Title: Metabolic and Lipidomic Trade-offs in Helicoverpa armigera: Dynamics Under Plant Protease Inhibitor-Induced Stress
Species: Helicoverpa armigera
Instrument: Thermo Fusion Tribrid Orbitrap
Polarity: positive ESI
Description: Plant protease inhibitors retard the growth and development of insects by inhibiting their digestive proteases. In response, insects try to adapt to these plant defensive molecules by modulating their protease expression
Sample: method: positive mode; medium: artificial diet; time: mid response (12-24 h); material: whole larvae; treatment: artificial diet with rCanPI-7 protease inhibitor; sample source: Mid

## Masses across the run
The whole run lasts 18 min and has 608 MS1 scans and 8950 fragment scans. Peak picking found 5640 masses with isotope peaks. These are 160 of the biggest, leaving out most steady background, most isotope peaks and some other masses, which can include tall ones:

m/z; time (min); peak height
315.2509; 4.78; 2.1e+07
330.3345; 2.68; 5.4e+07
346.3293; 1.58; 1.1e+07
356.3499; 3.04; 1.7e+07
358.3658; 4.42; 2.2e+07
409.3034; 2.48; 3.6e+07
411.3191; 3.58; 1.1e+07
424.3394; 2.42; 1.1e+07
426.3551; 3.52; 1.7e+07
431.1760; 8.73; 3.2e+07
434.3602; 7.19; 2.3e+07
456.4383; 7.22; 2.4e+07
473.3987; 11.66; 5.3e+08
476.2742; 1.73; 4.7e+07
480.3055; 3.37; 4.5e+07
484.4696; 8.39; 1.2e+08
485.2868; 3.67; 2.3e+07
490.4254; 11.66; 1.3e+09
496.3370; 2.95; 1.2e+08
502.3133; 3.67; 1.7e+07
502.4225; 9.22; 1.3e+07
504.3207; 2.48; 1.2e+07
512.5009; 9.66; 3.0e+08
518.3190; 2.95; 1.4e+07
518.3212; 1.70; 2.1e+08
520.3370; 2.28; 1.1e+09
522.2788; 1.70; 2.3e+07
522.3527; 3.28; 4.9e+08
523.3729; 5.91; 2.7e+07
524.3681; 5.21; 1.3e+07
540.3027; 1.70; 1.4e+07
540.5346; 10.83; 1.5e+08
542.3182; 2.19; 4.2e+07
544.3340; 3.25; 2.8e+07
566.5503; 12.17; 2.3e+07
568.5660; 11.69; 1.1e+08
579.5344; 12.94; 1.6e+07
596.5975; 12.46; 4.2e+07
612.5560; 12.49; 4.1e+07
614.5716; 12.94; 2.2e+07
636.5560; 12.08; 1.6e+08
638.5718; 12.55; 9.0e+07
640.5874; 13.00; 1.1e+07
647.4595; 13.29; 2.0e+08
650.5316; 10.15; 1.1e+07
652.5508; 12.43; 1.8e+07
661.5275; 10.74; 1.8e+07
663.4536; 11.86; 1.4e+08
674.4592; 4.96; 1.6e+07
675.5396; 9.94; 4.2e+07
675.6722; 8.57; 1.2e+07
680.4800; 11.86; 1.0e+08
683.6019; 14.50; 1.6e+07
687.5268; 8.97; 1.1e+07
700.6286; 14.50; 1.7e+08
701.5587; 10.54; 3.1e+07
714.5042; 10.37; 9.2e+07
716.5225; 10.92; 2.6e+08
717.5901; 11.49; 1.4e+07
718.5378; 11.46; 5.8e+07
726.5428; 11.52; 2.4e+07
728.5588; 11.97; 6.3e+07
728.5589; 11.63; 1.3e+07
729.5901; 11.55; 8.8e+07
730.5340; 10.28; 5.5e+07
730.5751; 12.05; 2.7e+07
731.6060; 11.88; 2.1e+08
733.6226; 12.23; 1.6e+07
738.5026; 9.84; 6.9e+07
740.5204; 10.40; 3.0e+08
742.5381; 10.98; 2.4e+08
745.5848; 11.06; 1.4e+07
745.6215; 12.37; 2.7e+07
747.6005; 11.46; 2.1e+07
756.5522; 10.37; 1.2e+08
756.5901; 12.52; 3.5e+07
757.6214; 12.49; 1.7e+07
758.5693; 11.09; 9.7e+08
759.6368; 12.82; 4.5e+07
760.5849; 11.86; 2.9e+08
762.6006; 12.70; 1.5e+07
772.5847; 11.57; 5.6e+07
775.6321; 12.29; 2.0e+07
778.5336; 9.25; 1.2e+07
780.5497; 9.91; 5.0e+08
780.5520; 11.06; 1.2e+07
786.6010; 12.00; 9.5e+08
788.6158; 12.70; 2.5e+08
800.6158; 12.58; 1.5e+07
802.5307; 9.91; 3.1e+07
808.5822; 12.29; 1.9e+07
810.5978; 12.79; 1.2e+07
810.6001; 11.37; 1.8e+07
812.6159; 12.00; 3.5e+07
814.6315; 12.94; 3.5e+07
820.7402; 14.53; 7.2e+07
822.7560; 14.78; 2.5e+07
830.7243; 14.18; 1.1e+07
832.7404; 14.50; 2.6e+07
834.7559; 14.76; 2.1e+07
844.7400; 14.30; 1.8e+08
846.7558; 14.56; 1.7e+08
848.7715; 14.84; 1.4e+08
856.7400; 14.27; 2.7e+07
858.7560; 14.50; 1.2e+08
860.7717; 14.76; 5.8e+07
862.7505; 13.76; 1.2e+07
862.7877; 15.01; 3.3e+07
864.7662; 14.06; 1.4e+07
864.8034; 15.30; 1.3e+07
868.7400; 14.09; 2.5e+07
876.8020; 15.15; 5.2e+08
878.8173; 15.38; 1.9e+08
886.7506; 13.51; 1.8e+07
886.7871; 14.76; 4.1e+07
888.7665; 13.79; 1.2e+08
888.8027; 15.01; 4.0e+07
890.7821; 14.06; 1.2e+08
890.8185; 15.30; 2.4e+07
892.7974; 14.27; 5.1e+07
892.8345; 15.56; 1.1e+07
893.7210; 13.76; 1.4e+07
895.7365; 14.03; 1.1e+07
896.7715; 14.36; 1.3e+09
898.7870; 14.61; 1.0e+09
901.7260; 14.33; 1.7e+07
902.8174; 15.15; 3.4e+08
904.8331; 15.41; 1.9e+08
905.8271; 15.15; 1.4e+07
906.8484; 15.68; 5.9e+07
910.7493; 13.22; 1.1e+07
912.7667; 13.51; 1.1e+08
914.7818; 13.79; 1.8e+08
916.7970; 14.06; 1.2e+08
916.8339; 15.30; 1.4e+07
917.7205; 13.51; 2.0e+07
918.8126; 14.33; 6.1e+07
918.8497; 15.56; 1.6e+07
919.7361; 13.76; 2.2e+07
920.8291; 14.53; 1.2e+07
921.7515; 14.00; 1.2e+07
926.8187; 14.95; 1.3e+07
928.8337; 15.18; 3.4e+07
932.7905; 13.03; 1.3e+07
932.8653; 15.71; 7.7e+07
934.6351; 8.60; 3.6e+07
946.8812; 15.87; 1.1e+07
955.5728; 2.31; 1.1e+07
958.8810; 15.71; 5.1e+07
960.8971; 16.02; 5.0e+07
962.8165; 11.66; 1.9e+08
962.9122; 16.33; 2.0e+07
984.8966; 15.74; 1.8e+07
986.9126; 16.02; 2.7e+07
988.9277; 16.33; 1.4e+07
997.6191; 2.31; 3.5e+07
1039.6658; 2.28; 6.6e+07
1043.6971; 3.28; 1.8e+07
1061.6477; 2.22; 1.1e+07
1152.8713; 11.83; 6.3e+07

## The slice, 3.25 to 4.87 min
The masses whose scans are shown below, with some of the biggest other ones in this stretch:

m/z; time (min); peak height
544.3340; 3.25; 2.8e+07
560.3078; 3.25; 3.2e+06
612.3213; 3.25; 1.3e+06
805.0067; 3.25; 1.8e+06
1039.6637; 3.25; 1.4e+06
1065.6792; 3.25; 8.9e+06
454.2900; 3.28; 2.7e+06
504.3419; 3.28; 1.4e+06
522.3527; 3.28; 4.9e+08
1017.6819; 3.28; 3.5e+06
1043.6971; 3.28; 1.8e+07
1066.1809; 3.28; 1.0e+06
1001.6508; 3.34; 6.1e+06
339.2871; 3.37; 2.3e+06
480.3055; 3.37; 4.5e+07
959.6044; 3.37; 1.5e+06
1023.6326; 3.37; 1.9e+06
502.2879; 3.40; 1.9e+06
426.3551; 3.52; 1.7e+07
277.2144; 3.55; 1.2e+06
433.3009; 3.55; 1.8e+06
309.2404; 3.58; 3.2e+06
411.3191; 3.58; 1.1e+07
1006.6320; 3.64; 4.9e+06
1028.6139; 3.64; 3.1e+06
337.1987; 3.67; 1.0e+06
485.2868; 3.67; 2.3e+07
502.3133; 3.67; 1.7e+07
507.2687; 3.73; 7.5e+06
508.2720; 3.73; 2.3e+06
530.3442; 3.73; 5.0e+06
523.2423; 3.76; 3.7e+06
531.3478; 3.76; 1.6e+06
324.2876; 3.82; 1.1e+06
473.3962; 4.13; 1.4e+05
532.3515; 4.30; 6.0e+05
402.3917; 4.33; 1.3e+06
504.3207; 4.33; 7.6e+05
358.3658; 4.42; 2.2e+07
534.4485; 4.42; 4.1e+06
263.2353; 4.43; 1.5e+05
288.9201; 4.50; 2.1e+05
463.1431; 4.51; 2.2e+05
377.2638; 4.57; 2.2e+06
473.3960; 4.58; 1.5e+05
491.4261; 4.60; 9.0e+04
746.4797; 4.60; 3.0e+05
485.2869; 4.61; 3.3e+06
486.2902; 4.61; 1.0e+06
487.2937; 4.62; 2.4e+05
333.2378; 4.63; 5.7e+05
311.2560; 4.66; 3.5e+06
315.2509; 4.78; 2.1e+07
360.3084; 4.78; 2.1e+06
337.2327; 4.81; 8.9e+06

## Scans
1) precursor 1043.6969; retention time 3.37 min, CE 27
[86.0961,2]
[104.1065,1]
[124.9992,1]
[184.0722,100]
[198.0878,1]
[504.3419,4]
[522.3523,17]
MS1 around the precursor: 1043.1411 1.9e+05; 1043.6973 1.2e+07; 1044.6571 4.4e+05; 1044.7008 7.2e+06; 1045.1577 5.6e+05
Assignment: Best ion formula, uncertain: C52H105N2O14P2+. (p = 0.77).
Fragment ions: 184.0722 C5H15NO4P+

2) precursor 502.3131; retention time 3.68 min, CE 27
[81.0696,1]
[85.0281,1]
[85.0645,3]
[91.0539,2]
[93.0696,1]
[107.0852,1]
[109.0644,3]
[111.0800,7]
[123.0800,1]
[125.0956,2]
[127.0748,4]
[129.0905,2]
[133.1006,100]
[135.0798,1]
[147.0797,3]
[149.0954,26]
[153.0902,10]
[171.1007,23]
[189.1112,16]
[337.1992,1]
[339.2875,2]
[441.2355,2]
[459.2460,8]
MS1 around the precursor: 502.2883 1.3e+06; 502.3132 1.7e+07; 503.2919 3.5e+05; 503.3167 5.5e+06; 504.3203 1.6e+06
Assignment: Likely CCCc1ccc(C2OC(C(O)CO)C3OC(c4ccc(CCC)cc4)OC(CCC)C3O2)cc1 (C29H40O6, [M+NH4]+). (p = 0.79). Likely class: Benzene and substituted derivatives.
Fragment ions: 111.0800 C7H11O+ | 133.1006 C10H13+ | 149.0954 C10H13O+ | 153.0902 C9H13O2+ | 171.1007 C9H15O3+ | 189.1112 C9H17O4+
Ranked candidates for C29H40O6 [M+NH4]+: CCCc1ccc(C2OC(C(O)CO)C3OC(c4ccc(CCC)cc4)OC(CCC)C3O2)cc1 (79%) | other (21%)

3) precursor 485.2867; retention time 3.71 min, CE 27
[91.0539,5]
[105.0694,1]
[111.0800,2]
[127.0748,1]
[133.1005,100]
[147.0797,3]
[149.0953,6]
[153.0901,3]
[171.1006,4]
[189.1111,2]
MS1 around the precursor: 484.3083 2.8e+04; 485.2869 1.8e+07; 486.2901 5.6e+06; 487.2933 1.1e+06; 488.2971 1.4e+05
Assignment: Elutes with scan 2, and together they fit one molecule, C29H40O6, as [M+NH4]+ there and [M+H]+ here. Likely CCCc1ccc(C2OC(C(O)CO)C3OC(c4ccc(CCC)cc4)OC(CCC)C3O2)cc1 (C29H40O6, [M+H]+). (p = 0.74). Likely class: Benzene and substituted derivatives.
Fragment ions: 91.0539 C7H7+ benzyl/tropylium | 133.1005 C10H13+ | 149.0953 C10H13O+ | 171.1006 C9H15O3+
Ranked candidates for C29H40O6 [M+H]+: CCCc1ccc(C2OC(C(O)CO)C3OC(c4ccc(CCC)cc4)OC(CCC)C3O2)cc1 (74%) | other (26%)

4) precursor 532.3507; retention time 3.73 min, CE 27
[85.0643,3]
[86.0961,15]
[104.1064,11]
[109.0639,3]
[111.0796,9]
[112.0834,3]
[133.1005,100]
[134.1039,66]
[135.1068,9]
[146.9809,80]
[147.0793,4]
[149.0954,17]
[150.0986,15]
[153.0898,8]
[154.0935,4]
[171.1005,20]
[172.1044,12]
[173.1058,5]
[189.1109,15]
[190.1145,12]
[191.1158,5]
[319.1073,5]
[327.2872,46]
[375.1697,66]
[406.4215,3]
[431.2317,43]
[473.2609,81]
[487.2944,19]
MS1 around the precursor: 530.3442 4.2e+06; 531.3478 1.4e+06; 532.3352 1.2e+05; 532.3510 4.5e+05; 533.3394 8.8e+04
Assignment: Best ion formula, uncertain: C31H48NO6+. What was isolated is the M+2 isotope of that ion. (p = 0.53)

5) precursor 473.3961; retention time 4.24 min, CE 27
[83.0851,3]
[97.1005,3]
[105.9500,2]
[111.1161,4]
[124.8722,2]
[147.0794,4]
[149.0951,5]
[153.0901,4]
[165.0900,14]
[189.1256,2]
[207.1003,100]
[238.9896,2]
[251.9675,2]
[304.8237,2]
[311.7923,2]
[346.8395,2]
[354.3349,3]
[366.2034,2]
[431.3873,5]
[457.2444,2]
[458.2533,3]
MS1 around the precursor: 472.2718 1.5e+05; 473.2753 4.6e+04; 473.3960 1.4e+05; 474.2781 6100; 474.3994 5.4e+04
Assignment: Tentatively alpha-TOCHOPHERYL ACETATE, CC(=O)Oc1c(C)c(C)c2c(c1C)CCC(C)(CCCC(C)CCCC(C)CCCC(C)C)O2 or a related isomer (C31H52O3, [M+H]+). (p = 0.69).
Fragment ions: 111.1161 C8H15+ | 147.0794 C10H11O+ | 149.0951 C10H13O+ | 165.0900 C10H13O2+ | 207.1003 C12H15O3+ | 431.3873 C29H51O2+ (loss of C2H2O)

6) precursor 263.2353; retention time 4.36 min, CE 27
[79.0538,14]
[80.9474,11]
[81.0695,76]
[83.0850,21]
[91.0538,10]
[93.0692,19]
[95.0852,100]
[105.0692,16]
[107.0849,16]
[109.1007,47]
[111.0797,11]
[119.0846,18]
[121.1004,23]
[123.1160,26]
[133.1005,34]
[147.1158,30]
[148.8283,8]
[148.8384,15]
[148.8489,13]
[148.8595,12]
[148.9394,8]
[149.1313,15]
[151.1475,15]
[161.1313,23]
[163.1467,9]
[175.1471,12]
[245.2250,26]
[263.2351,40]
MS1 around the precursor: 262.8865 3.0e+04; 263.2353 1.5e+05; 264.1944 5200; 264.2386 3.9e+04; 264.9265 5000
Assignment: Ion formula C18H31O+; adduct and structure open. (p = 1.00). Likely class: Fatty Acyls.
Fragment ions: 79.0538 C6H7+ | 81.0695 C6H9+ | 83.0850 C6H11+ | 91.0538 C7H7+ | 93.0692 C7H9+ | 95.0852 C7H11+ | 105.0692 C8H9+ | 107.0849 C8H11+ | 109.1007 C8H13+ | 111.0797 C7H11O+ | 119.0846 C9H11+ | 121.1004 C9H13+ | 123.1160 C9H15+ | 133.1005 C10H13+ | 147.1158 C11H15+ | 149.1313 C11H17+ | 151.1475 C11H19+ | 161.1313 C12H17+ | 163.1467 C12H19+ | 175.1471 C13H19+ (loss of C5H12O) | 245.2250 C18H29+ (loss of H2O) | 263.2351 C18H31O+ (precursor)

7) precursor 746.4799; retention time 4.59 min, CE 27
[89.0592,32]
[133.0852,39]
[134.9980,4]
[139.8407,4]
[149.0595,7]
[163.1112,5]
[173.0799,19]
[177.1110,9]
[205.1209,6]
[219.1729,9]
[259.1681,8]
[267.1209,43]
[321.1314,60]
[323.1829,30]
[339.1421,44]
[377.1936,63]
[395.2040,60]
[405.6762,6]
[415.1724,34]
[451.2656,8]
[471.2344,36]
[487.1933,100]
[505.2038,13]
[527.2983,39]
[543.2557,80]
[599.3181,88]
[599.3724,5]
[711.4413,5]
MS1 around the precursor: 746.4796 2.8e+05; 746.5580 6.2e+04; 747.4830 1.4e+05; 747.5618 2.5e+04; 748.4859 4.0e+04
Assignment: Best ion formula, uncertain: C42H68NO10+. (p = 0.61).
Fragment ions: 149.0595 C9H9O2+ | 163.1112 C11H15O+ | 173.0799 C8H13O4+ | 205.1209 C13H17O2+ | 219.1729 C15H23O+ | 259.1681 C17H23O2+ | 267.1209 C14H19O5+ | 321.1314 C17H21O6+ | 323.1829 C18H27O5+ | 339.1421 C17H23O7+ | 377.1936 C21H29O6+ | 395.2040 C21H31O7+ | 415.1724 C23H27O7+ | 451.2656 C25H39O7+ | 471.2344 C27H35O7+ | 505.2038 C26H33O10+ | 527.2983 C31H43O7+ | 711.4413 C42H63O9+ (loss of H2O + NH3)

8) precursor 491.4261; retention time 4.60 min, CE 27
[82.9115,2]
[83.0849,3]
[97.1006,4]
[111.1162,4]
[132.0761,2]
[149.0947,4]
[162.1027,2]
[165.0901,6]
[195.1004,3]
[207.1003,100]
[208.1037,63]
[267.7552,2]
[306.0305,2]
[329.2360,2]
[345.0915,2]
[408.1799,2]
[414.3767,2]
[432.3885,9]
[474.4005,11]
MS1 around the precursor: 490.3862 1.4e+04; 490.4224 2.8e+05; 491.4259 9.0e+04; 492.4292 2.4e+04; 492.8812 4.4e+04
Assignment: Tentatively alpha-TOCHOPHERYL ACETATE, CC(=O)Oc1c(C)c(C)c2c(c1C)CCC(C)(CCCC(C)CCCC(C)CCCC(C)C)O2 or a related isomer (C31H52O3, [M+NH4]+). (p = 0.57) Likely class: Prenol lipids. What was isolated is the M+1 isotope of that ion.

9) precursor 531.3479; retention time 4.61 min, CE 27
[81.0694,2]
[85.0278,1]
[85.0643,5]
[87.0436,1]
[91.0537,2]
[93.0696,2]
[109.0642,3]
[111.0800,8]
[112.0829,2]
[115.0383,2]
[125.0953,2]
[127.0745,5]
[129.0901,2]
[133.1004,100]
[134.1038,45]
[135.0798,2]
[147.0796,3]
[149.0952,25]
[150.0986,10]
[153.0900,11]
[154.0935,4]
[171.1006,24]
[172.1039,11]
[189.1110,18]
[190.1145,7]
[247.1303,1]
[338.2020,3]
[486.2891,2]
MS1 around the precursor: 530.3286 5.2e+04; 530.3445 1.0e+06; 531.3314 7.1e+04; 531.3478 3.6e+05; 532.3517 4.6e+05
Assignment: Best ion formula, uncertain: C31H48NO6+. What was isolated is the M+1 isotope of that ion. (p = 0.59)

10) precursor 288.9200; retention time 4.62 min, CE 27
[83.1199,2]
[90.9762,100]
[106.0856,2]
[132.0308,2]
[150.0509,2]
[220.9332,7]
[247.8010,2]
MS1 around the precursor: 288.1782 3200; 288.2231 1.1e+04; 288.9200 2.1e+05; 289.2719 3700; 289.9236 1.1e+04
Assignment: Likely inorganic or metal-containing ion. (p = 0.65)

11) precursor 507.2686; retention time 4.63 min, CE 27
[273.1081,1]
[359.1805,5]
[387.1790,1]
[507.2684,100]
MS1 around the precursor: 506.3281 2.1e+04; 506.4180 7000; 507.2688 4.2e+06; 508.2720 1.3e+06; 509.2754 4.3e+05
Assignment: This mass peaks at the same time as that of scan 2, and the two masses fit one molecule, C29H40O6, as [M+NH4]+ there and [M+Na]+ here. [M+Na]+ of C29H40O6; best candidate, uncertain: CCCc1ccc(C2OC(C(O)CO)C3OC(c4ccc(CCC)cc4)OC(CCC)C3O2)cc1. (p = 0.55).
Ranked candidates for C29H40O6 [M+Na]+: CCCc1ccc(C2OC(C(O)CO)C3OC(c4ccc(CCC)cc4)OC(CCC)C3O2)cc1 (55%) | other (45%)

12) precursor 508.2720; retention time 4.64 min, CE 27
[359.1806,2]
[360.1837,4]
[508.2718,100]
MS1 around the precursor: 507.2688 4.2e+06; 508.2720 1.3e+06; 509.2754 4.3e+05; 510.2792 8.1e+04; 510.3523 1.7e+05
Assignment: [M+Na]+ of C29H40O6; best candidate, uncertain: CCCc1ccc(C2OC(C(O)CO)C3OC(c4ccc(CCC)cc4)OC(CCC)C3O2)cc1. What was isolated is the M+1 isotope of that ion. (p = 0.51)

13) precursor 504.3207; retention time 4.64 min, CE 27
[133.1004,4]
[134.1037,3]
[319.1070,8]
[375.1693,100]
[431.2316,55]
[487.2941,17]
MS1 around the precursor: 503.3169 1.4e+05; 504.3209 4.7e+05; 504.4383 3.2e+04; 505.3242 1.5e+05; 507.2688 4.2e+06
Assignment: C29H47NO4P+; most likely C29H43O4P as [M+NH4]+. No structure assigned. (p = 0.73).
Fragment ions: 319.1070 C17H20O4P+ | 375.1693 C21H28O4P+ | 431.2316 C25H36O4P+ (loss of C4H11N) | 487.2941 C29H44O4P+ (loss of NH3)
Ranked candidates for C29H43O4P [M+NH4]+: CC(C)(C)c1cc2c(c(C(C)(C)C)c1)OP(=O)(O)Oc1c(cc(C(C)(C)C)cc1C(C)(C)C)C2 (37%) | other (63%)

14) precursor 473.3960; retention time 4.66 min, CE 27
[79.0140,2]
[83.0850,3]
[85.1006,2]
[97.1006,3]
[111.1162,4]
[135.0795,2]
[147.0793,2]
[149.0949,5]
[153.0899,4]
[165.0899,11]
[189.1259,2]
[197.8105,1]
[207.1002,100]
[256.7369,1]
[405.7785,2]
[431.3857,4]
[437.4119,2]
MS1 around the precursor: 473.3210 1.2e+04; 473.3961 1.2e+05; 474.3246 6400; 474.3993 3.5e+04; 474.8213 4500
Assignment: Tentatively alpha-TOCHOPHERYL ACETATE, CC(=O)Oc1c(C)c(C)c2c(c1C)CCC(C)(CCCC(C)CCCC(C)CCCC(C)C)O2 or a related isomer (C31H52O3, [M+H]+). (p = 0.70). Likely class: Prenol lipids.
Fragment ions: 111.1162 C8H15+ | 149.0949 C10H13O+ | 165.0899 C10H13O2+ | 207.1002 C12H15O3+ | 431.3857 C29H51O2+ (loss of C2H2O)

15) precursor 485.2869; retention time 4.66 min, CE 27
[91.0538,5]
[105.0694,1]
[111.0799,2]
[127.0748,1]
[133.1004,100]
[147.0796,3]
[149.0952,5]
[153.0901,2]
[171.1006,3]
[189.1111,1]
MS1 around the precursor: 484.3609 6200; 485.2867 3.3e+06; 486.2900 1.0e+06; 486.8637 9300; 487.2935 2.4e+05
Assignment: Likely CCCc1ccc(C2OC(C(O)CO)C3OC(c4ccc(CCC)cc4)OC(CCC)C3O2)cc1 (C29H40O6, [M+H]+). (p = 0.74).
Fragment ions: 91.0538 C7H7+ benzyl/tropylium | 133.1004 C10H13+ | 149.0952 C10H13O+
Ranked candidates for C29H40O6 [M+H]+: CCCc1ccc(C2OC(C(O)CO)C3OC(c4ccc(CCC)cc4)OC(CCC)C3O2)cc1 (74%) | other (26%)

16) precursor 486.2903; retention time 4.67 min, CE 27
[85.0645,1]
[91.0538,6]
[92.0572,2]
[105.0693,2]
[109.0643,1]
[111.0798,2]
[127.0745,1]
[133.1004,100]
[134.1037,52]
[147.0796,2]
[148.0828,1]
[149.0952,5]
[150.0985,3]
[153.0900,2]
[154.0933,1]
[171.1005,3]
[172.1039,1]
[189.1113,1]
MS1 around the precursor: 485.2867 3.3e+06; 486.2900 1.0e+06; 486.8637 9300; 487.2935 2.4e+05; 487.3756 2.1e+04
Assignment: [M+H]+ of C29H40O6; best candidate, uncertain: CCCc1ccc(C2OC(C(O)CO)C3OC(c4ccc(CCC)cc4)OC(CCC)C3O2)cc1. (p = 0.67) Likely class: Benzene and substituted derivatives. What was isolated is the M+1 isotope of that ion.

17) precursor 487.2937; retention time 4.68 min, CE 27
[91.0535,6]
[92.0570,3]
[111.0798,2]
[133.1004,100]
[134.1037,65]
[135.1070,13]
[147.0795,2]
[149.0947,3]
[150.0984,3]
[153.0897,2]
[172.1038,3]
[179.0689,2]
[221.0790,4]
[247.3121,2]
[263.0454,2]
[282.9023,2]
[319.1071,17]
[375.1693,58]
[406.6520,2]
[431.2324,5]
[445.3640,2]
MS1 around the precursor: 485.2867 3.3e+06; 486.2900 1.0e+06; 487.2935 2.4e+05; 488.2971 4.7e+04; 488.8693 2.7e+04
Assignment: Best ion formula, uncertain: C29H41O6+. What was isolated is the M+2 isotope of that ion.

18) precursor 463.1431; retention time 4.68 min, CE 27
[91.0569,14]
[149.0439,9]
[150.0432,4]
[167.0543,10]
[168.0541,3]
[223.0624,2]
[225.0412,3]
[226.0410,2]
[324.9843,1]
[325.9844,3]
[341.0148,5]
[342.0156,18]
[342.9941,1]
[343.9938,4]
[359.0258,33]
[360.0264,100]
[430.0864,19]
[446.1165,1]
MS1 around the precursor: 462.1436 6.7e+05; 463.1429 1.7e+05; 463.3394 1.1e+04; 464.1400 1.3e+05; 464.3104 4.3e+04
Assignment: Likely siloxane background ion. A better scan would help confirm this. (p = 0.93)

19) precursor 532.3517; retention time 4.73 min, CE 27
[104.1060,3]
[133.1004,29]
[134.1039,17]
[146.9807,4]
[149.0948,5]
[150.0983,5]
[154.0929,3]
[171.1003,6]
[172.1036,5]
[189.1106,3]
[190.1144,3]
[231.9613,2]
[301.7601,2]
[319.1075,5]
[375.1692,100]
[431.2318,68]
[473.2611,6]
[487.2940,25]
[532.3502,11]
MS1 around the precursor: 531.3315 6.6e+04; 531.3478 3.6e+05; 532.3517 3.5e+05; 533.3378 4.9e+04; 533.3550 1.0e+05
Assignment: Best ion formula, uncertain: C31H48NO6+. What was isolated is the M+2 isotope of that ion. (p = 0.50)

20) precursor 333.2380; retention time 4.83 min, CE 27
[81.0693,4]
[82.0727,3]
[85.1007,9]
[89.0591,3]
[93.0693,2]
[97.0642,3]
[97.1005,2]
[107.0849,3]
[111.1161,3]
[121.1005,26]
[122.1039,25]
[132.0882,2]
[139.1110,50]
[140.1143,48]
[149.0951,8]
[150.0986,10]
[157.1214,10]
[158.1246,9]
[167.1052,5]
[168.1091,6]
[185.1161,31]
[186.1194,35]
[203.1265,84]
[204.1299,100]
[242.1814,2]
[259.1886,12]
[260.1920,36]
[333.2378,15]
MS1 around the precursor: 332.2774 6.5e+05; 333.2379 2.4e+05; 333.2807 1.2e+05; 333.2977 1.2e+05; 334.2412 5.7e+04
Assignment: Ion formula C19H34NaO3+; adduct and structure open. Another ion of the same compound would help confirm this. Some main peaks are unassigned, so the spectrum may be mixed. The spectrum may be mixed.

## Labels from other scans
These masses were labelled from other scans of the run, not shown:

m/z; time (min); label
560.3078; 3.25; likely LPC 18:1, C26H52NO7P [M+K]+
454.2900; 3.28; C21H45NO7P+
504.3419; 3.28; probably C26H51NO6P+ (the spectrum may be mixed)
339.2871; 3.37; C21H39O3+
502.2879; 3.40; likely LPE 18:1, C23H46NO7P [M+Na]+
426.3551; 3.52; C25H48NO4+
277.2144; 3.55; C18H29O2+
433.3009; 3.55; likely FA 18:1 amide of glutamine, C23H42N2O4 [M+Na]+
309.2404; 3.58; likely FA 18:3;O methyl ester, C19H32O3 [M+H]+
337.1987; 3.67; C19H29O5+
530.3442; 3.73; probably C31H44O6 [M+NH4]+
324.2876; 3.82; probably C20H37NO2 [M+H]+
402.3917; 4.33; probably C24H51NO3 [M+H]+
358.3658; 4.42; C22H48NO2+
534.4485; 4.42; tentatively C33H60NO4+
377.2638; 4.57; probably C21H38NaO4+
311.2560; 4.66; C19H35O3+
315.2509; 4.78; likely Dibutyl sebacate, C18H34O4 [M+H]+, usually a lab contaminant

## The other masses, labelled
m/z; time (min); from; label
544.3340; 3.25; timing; probably [M+Na]+ of the molecule that gives 560.3078 (likely LPC 18:1)
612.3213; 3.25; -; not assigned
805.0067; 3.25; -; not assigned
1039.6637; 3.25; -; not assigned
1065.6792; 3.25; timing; probably [2M+Na]+ of the molecule that gives 560.3078 (likely LPC 18:1)
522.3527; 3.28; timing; probably [M+H]+ of the molecule that gives 560.3078 (likely LPC 18:1)
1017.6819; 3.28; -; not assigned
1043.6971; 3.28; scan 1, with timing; probably [2M+H]+ of the molecule that gives 560.3078 (likely LPC 18:1)
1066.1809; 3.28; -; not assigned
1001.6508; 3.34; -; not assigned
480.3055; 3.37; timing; probably [M+H]+ of the molecule that gives 502.2879 (likely LPE 18:1)
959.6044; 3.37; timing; probably [2M+H]+ of the molecule that gives 502.2879 (likely LPE 18:1)
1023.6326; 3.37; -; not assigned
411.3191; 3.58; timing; probably [M+H]+ of the molecule that gives 433.3009 (likely FA 18:1 amide of glutamine)
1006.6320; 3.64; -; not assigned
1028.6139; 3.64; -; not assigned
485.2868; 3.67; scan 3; likely CCCc1ccc(C2OC(C(O)CO)C3OC(c4ccc(CCC)cc4)OC(CCC)C3O2)cc1, C29H40O6 [M+H]+
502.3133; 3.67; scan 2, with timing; probably [M+NH4]+ of the molecule that gives 485.2868 (C29H40O6)
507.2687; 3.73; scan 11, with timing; probably [M+Na]+ of the molecule that gives 485.2868 (C29H40O6)
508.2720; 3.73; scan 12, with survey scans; probably an isotope peak of 507.2687
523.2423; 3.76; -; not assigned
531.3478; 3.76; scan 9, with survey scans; probably an isotope peak of 530.3442
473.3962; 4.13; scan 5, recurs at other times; tentatively alpha-TOCHOPHERYL ACETATE or an isomer, C31H52O3 [M+H]+ (perhaps background, or a peak's tail)
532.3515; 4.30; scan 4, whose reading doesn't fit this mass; not assigned
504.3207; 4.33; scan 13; probably C29H43O4P [M+NH4]+
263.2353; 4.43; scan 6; C18H31O+
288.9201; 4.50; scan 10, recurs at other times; probably an inorganic or metal-containing ion (perhaps background, or a peak's tail)
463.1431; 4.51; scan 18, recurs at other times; probably a siloxane background ion (perhaps background, or a peak's tail)
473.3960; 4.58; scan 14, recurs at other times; tentatively alpha-TOCHOPHERYL ACETATE or an isomer, C31H52O3 [M+H]+ (perhaps background, or a peak's tail)
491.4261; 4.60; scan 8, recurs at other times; perhaps an isotope peak of C31H56NO3+ (perhaps background, or a peak's tail)
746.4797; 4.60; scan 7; tentatively C42H68NO10+
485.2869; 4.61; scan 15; likely CCCc1ccc(C2OC(C(O)CO)C3OC(c4ccc(CCC)cc4)OC(CCC)C3O2)cc1, C29H40O6 [M+H]+
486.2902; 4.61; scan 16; perhaps an isotope peak of C29H41O6+
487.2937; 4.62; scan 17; perhaps an isotope peak of C29H41O6+
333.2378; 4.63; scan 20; probably C19H34NaO3+ (the spectrum may be mixed)
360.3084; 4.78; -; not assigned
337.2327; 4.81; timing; probably [M+Na]+ of the molecule that gives 315.2509 (likely Dibutyl sebacate), usually a lab contaminant

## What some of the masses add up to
- At 3.25 min, 5 masses probably come from one molecule, likely LPC 18:1 (C26H52NO7P): 560.3078 [M+K]+, 522.3527 [M+H]+, 544.3340 [M+Na]+, 1043.6971 [2M+H]+ and 1065.6792 [2M+Na]+.
- At 3.40 min, 3 masses probably come from one molecule, likely LPE 18:1 (C23H46NO7P): 502.2879 [M+Na]+, 480.3055 [M+H]+ and 959.6044 [2M+H]+.
- At 3.55 min, 2 masses probably come from one molecule, likely FA 18:1 amide of glutamine (C23H42N2O4): 433.3009 [M+Na]+ and 411.3191 [M+H]+.
- At 3.67 min, 3 masses probably come from one molecule, likely CCCc1ccc(C2OC(C(O)CO)C3OC(c4ccc(CCC)cc4)OC(CCC)C3O2)cc1 (C29H40O6): 485.2868 [M+H]+, 507.2687 [M+Na]+ and 502.3133 [M+NH4]+.
- At 4.78 min, 2 masses probably come from one molecule, likely Dibutyl sebacate (C18H34O4), usually a lab contaminant: 315.2509 [M+H]+ and 337.2327 [M+Na]+.